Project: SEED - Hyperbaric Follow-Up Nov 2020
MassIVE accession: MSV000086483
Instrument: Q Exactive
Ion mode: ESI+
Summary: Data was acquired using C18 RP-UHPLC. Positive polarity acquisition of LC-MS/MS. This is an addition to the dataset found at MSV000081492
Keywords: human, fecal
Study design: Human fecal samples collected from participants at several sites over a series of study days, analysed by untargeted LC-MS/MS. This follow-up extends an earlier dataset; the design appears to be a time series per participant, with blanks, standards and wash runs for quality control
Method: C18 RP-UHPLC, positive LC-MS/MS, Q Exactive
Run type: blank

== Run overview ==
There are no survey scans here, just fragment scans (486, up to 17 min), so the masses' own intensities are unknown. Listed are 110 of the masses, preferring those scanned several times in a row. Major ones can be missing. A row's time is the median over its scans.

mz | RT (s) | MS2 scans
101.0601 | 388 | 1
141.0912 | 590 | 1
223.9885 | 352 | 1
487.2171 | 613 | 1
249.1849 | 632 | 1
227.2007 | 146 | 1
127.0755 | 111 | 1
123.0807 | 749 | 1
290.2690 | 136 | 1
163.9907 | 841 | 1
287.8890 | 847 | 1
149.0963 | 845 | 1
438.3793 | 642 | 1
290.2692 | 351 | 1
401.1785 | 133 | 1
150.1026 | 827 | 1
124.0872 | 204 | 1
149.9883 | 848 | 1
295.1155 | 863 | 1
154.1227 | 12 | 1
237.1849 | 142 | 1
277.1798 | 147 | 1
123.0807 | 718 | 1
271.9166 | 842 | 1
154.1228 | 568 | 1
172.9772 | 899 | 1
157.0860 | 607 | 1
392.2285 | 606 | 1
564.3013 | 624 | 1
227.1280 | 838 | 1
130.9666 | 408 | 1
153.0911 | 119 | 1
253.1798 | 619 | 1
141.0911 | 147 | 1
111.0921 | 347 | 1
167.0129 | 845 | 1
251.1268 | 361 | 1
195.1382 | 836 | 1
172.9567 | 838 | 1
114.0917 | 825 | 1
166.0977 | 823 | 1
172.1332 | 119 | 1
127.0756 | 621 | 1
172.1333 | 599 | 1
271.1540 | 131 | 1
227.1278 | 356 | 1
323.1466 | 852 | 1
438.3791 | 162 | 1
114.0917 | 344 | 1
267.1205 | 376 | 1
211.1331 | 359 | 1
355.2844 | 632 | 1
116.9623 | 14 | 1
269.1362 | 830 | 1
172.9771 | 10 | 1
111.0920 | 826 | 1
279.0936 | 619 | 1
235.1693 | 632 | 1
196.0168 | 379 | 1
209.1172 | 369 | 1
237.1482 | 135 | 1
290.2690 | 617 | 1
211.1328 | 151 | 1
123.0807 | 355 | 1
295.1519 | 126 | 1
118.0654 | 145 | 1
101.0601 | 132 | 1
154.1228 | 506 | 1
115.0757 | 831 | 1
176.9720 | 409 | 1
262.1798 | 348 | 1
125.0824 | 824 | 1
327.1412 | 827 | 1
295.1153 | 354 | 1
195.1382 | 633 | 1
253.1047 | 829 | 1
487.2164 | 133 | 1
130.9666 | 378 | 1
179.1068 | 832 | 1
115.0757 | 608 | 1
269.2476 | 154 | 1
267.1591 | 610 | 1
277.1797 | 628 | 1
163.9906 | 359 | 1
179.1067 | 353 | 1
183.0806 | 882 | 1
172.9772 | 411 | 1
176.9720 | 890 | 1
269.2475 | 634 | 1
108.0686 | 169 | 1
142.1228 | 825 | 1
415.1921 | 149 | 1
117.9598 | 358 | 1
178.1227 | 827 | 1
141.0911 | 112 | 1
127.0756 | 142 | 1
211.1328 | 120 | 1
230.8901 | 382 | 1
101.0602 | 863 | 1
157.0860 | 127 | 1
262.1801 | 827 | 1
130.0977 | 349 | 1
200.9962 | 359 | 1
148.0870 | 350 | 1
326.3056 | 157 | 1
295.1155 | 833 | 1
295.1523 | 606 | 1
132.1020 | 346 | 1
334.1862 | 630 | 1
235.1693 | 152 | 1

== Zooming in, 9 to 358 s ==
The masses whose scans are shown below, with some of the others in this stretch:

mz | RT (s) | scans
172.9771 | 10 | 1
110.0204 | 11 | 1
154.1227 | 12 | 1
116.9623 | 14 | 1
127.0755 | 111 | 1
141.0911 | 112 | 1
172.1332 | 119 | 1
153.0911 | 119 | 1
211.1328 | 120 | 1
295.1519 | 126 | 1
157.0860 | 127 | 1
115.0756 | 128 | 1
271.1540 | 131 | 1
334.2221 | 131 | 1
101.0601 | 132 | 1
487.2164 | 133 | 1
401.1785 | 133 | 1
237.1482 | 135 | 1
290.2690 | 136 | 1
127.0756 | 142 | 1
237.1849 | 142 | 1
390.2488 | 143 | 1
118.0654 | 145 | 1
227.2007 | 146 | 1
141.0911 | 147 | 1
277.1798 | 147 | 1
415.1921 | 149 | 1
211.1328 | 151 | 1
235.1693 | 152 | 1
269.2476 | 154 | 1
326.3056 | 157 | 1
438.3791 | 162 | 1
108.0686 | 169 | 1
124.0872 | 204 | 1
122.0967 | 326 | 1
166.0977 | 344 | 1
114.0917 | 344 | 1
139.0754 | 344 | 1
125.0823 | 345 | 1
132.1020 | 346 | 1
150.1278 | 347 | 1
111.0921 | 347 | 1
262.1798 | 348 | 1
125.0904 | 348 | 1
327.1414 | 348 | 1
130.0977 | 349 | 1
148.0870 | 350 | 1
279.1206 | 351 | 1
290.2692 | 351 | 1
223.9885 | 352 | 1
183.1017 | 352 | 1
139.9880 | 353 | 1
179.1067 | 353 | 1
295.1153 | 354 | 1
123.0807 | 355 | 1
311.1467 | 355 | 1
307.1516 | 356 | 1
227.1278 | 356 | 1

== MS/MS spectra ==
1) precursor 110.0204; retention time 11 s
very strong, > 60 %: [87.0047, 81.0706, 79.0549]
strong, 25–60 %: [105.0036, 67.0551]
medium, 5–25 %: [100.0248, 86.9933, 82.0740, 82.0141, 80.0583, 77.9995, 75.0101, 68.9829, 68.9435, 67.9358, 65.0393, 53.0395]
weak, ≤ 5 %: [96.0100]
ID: No formula scored well. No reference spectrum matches.

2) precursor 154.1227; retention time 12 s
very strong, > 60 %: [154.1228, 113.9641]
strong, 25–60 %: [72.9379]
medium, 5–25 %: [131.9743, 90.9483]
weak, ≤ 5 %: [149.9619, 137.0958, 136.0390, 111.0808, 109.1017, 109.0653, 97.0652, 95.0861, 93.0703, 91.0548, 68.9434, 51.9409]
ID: The ion is C9H16NO+. Some main peaks are unassigned, so the spectrum may be mixed.

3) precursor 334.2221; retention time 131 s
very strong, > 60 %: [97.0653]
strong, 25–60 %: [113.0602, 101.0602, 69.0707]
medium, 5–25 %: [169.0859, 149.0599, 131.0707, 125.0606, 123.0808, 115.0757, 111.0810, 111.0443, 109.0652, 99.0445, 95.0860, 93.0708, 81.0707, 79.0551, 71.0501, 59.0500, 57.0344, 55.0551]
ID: C16H32NO6+; most likely C16H28O6 as [M+NH4]+. No structure assigned.
Peaks:
55.0551 C4H7+
57.0344 C3H5O+
59.0500 C3H7O+
69.0707 C5H9+
71.0501 C4H7O+
79.0551 C6H7+
81.0707 C6H9+
93.0708 C7H9+
95.0860 C7H11+
97.0653 C6H9O+
99.0445 C5H7O2+
101.0602 C5H9O2+
109.0652 C7H9O+
111.0443 C6H7O2+
111.0810 C7H11O+
113.0602 C6H9O2+
115.0757 C6H11O2+
123.0808 C8H11O+
125.0606 C7H9O2+
131.0707 C6H11O3+
149.0599 C9H9O2+
169.0859 C9H13O3+

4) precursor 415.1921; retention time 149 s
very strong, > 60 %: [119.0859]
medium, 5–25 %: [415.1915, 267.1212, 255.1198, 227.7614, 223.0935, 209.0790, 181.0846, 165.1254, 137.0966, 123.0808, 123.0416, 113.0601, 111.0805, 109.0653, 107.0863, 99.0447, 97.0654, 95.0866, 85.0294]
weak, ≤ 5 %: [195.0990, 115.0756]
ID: By mass alone: 137.0966 C9H13O+, 123.0808 C8H11O+, 119.0859 C9H11+, 113.0601 C6H9O2+, 111.0805 C7H11O+, 109.0653 C7H9O+, 107.0863 C8H11+, 99.0447 C5H7O2+, 97.0654 C6H9O+. No formula scored well. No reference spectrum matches.

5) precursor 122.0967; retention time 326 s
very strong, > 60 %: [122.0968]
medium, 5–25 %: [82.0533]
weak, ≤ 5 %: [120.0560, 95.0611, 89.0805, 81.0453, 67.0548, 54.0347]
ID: C8H12N+; most likely C8H11N as [M+H]+. No structure assigned.

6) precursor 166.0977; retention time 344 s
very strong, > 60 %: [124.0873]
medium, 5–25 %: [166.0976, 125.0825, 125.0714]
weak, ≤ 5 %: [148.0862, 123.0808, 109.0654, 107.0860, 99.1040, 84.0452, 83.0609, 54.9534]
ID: C8H12N3O+; most likely C8H11N3O as [M+H]+. No structure assigned.
Peaks:
124.0873 C6H10N3+ loss of C2H2O
125.0714 C6H9N2O+ loss of C2H3N
166.0976 C8H12N3O+ (precursor)
Ranked candidates for C8H11N3O [M+H]+:
N-(2,5-dimethylpyrimidin-4-yl)acetamide, CC(=O)Nc1nc(C)ncc1C (in silico): 9%
CC(=O)Nc1cnc(C)nc1C (in silico): 4%
CC(=O)Nc1nc(C)cnc1C (in silico): 4%
none of these: 83%

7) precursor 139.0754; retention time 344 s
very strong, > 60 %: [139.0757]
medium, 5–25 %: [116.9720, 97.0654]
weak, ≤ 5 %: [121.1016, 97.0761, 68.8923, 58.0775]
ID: C8H11O2+; most likely C8H10O2 as [M+H]+. No structure assigned.

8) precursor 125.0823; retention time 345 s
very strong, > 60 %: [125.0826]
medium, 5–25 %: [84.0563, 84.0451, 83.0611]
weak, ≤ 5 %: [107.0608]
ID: The ion is C5H9N4+.
Peaks:
83.0611 C4H7N2+ loss of CH2N2
84.0563 C3H6N3+ loss of C2H3N
125.0826 C5H9N4+ (precursor)

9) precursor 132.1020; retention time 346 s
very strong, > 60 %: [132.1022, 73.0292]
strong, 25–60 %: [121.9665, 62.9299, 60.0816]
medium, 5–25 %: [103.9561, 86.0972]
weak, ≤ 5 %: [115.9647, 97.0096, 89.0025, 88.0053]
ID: C6H14NO2+; most likely C6H14NO2 as [M]+. No structure assigned. Likely class: Organonitrogen compounds.
Peaks:
60.0816 C3H10N+ loss of C3H4O2
73.0292 C3H5O2+ loss of C3H9N
86.0972 C5H12N+ loss of CH2O2
132.1022 C6H14NO2+ (precursor)
Ranked candidates:
2-formyloxyethyl(trimethyl)azanium, C[N+](C)(C)CCOC=O as [M]+: 26%
Beta-alanine betaine, C[N+](C)(C)CCC(=O)[O-] as [M+H]+: 11%
none of these: 63%

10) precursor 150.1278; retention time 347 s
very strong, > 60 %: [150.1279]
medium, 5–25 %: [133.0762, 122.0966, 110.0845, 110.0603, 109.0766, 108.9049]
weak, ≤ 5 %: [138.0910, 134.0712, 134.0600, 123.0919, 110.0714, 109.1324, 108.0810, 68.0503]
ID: The ion is C10H16N+.

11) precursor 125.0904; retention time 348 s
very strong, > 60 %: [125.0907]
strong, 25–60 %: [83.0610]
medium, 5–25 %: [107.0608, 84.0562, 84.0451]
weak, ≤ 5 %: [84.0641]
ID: No formula scored well. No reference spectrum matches.

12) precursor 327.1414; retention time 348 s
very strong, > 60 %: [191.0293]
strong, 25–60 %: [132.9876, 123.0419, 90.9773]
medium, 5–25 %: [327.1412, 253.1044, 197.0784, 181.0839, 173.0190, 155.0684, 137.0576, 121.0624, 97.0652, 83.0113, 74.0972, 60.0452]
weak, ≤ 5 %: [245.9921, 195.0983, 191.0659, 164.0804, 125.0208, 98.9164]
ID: Best ion formula, uncertain: C14H24NaO7+. The call may need more than this one scan. Some main peaks are unassigned, so the spectrum may be mixed.

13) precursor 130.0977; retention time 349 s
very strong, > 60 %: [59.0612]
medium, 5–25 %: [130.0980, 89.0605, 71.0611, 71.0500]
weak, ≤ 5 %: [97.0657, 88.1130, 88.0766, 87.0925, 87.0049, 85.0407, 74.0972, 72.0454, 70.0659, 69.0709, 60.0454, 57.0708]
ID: C5H12N3O+; most likely C5H11N3O as [M+H]+. No structure assigned.
Peaks:
59.0612 C2H7N2+ loss of C3H5NO
70.0659 C4H8N+ loss of CH4N2O
71.0500 C4H7O+ loss of CH5N3
71.0611 C3H7N2+ loss of C2H5NO
130.0980 C5H12N3O+ (precursor)

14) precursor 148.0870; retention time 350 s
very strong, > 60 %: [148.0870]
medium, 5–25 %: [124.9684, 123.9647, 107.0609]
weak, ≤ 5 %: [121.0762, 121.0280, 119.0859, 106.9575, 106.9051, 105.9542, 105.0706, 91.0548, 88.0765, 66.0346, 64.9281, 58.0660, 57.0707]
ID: The ion is C8H10N3+. Possibly formed in the source.

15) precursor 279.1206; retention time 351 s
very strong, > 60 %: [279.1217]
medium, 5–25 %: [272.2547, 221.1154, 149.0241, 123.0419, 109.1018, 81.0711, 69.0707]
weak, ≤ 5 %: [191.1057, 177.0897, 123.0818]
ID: Best ion formula, uncertain: C13H20NaO5+.
Peaks:
69.0707 C5H9+
109.1018 C8H13+
123.0419 C5H8NaO2+
149.0241 C8H5O3+
177.0897 C9H14NaO2+
191.1057 C10H16NaO2+ loss of C3H4O3
221.1154 C11H18NaO3+ loss of C2H2O2
279.1217 C13H20NaO5+ (precursor)
Ranked candidates for C13H20O5 [M+Na]+:
O=C(O)C1=CC(C2CC2)CC(OCCCCO)O1: 19%
CCOC(=O)CCC1(C(=O)OCC)CCCC1=O: 13%
[4-(ethenoxycarbonyloxymethyl)cyclohexyl]methyl acetate, C=COC(=O)OCC1CCC(COC(C)=O)CC1: 5%
none of these: 63%

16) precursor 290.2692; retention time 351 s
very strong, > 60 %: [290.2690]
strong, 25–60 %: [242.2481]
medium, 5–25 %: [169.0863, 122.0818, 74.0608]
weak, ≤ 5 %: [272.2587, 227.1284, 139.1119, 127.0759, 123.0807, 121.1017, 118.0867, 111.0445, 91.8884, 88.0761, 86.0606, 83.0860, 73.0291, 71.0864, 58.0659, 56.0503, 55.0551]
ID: C16H36NO3+; most likely C16H35NO3 as [M+H]+. No structure assigned.
Peaks:
55.0551 C4H7+
56.0503 C3H6N+
58.0659 C3H8N+
71.0864 C5H11+
73.0291 C3H5O2+
74.0608 C3H8NO+
83.0860 C6H11+
86.0606 C4H8NO+
88.0761 C4H10NO+
118.0867 C5H12NO2+
121.1017 C9H13+
122.0818 C4H12NO3+
123.0807 C8H11O+
127.0759 C7H11O2+
139.1119 C9H15O+
242.2481 C15H32NO+ loss of CH4O2
272.2587 C16H34NO2+ loss of H2O
290.2690 C16H36NO3+ (precursor)
Ranked candidates for C16H35NO3 [M+H]+:
N,N-bis(2-hydroxyethyl)dodecan-1-amine oxide, CCCCCCCCCCCC[N+]([O-])(CCO)CCO: 10%
none of these: 90%

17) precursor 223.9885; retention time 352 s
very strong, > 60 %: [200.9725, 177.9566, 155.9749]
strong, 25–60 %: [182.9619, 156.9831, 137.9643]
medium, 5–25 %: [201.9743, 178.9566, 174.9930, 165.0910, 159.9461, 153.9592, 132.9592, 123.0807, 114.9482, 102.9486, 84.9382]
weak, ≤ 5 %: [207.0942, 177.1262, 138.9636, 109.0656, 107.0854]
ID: Reads as inorganic or metal-containing ion.

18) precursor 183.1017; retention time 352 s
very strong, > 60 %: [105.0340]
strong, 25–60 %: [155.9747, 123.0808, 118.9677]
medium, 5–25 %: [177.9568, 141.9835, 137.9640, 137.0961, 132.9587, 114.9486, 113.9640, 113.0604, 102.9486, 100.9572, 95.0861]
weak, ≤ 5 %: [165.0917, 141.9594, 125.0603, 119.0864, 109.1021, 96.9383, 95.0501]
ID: Best ion formula, uncertain: C10H15O3+. The call may need more than this one scan.
Peaks:
95.0501 C6H7O+ loss of C4H8O2
95.0861 C7H11+ loss of C3H4O3
105.0340 C7H5O+
109.1021 C8H13+ loss of C2H2O3
113.0604 C6H9O2+ loss of C4H6O
119.0864 C9H11+ loss of CH2O2 + H2O
123.0808 C8H11O+ loss of C2H4O2
137.0961 C9H13O+ loss of CH2O2
165.0917 C10H13O2+ loss of H2O

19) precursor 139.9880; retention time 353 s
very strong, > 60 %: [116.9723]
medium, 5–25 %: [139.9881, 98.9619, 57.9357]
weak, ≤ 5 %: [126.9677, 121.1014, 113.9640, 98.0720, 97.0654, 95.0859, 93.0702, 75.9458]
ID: Reads as inorganic or metal-containing ion.

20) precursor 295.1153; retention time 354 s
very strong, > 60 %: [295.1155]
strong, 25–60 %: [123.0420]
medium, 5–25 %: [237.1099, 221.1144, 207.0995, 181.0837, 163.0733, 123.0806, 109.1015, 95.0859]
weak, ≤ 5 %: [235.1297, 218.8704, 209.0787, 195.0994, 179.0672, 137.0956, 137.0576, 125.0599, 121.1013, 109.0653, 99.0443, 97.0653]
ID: Best ion formula, uncertain: C13H20NaO6+.
Peaks:
95.0859 C7H11+
97.0653 C6H9O+
99.0443 C5H7O2+
109.0653 C7H9O+
109.1015 C8H13+
121.1013 C9H13+
123.0420 C5H8NaO2+
123.0806 C8H11O+
125.0599 C7H9O2+
137.0576 C6H10NaO2+
137.0956 C9H13O+
163.0733 C8H12NaO2+
181.0837 C8H14NaO3+
195.0994 C9H16NaO3+
207.0995 C10H16NaO3+ loss of C3H4O3
209.0787 C9H14NaO4+ loss of C4H6O2
221.1144 C11H18NaO3+ loss of C2H2O3
237.1099 C11H18NaO4+ loss of C2H2O2
295.1155 C13H20NaO6+ (precursor)

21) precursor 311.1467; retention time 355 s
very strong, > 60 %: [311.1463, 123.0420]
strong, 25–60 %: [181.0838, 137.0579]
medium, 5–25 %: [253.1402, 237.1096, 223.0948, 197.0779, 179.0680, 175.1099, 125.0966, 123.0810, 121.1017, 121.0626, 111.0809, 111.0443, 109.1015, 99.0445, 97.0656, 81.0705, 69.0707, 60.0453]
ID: Best ion formula, uncertain: C14H24NaO6+. The call may need more than this one scan.
Peaks:
69.0707 C5H9+
81.0705 C6H9+
97.0656 C6H9O+
99.0445 C5H7O2+
109.1015 C8H13+
111.0443 C6H7O2+
111.0809 C7H11O+
121.0626 C6H10NaO+
121.1017 C9H13+
123.0420 C5H8NaO2+
123.0810 C8H11O+
125.0966 C8H13O+
137.0579 C6H10NaO2+
175.1099 C10H16NaO+
179.0680 C8H12NaO3+
181.0838 C8H14NaO3+
223.0948 C10H16NaO4+ loss of C4H8O2
237.1096 C11H18NaO4+ loss of C3H6O2
311.1463 C14H24NaO6+ (precursor)

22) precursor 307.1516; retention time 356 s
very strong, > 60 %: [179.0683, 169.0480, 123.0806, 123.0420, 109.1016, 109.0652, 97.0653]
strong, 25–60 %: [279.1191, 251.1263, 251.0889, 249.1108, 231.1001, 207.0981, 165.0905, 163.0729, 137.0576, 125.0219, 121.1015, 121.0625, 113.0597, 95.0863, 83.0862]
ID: Best ion formula, uncertain: C15H24NaO5+.
Peaks:
83.0862 C6H11+
95.0863 C7H11+
97.0653 C6H9O+
109.0652 C7H9O+
109.1016 C8H13+
113.0597 C6H9O2+
121.0625 C6H10NaO+
121.1015 C9H13+
123.0420 C5H8NaO2+
123.0806 C8H11O+
125.0219 C4H6NaO3+
137.0576 C6H10NaO2+
163.0729 C8H12NaO2+
165.0905 C10H13O2+
169.0480 C6H10NaO4+
179.0683 C8H12NaO3+
231.1001 C12H16NaO3+ loss of C3H8O2
249.1108 C12H18NaO4+ loss of C3H6O
251.0889 C11H16NaO5+ loss of C4H8
251.1263 C12H20NaO4+ loss of C3H4O

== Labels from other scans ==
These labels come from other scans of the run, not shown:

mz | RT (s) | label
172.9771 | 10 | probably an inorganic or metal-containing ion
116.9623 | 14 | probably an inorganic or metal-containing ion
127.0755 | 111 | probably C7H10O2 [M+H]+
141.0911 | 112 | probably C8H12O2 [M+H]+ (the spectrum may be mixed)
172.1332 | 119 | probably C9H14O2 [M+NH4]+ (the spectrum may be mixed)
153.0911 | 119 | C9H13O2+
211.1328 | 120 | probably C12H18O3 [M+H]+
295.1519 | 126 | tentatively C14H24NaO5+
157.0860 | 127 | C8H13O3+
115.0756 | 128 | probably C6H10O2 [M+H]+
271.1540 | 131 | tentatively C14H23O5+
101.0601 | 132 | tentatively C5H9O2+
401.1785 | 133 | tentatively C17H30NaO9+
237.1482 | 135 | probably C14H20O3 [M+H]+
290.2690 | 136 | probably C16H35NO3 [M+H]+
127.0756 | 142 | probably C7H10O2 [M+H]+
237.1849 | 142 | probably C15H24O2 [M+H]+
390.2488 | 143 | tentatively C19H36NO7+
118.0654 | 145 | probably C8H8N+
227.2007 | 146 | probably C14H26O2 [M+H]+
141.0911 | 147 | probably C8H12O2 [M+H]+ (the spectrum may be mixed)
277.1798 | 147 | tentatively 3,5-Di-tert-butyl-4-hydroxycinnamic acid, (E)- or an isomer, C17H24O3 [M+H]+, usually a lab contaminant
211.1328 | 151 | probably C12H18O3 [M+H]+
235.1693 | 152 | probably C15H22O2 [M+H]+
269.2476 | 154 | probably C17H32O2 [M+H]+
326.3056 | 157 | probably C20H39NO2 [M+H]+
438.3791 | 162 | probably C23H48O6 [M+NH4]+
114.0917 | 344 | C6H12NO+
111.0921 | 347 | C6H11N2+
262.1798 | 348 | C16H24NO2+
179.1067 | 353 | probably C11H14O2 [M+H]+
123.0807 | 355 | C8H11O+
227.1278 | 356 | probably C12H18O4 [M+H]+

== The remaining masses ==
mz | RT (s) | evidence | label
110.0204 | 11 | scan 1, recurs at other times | no label (perhaps background, or a peak's tail)
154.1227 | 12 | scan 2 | probably C9H16NO+ (the spectrum may be mixed)
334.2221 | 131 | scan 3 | probably C16H28O6 [M+NH4]+
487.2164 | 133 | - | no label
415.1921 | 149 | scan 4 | no label
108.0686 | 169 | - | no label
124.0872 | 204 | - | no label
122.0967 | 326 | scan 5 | probably C8H11N [M+H]+
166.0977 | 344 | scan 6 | probably C8H11N3O [M+H]+
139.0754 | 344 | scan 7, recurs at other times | probably C8H10O2 [M+H]+ (perhaps background, or a peak's tail)
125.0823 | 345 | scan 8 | C5H9N4+
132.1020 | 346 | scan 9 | probably C6H14NO2 [M]+
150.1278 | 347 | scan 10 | probably C10H16N+
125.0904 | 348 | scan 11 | no label
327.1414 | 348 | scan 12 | tentatively C14H24NaO7+ (the spectrum may be mixed)
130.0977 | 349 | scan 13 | probably C5H11N3O [M+H]+
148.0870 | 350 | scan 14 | probably C8H10N3+
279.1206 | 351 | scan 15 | tentatively C13H20NaO5+
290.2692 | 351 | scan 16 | probably C16H35NO3 [M+H]+
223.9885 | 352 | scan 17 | probably an inorganic or metal-containing ion
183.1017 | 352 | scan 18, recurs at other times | tentatively C10H15O3+ (perhaps background, or a peak's tail)
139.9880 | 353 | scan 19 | probably an inorganic or metal-containing ion
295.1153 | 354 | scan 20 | tentatively C13H20NaO6+
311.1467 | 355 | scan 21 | tentatively C14H24NaO6+
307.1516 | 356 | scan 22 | tentatively C15H24NaO5+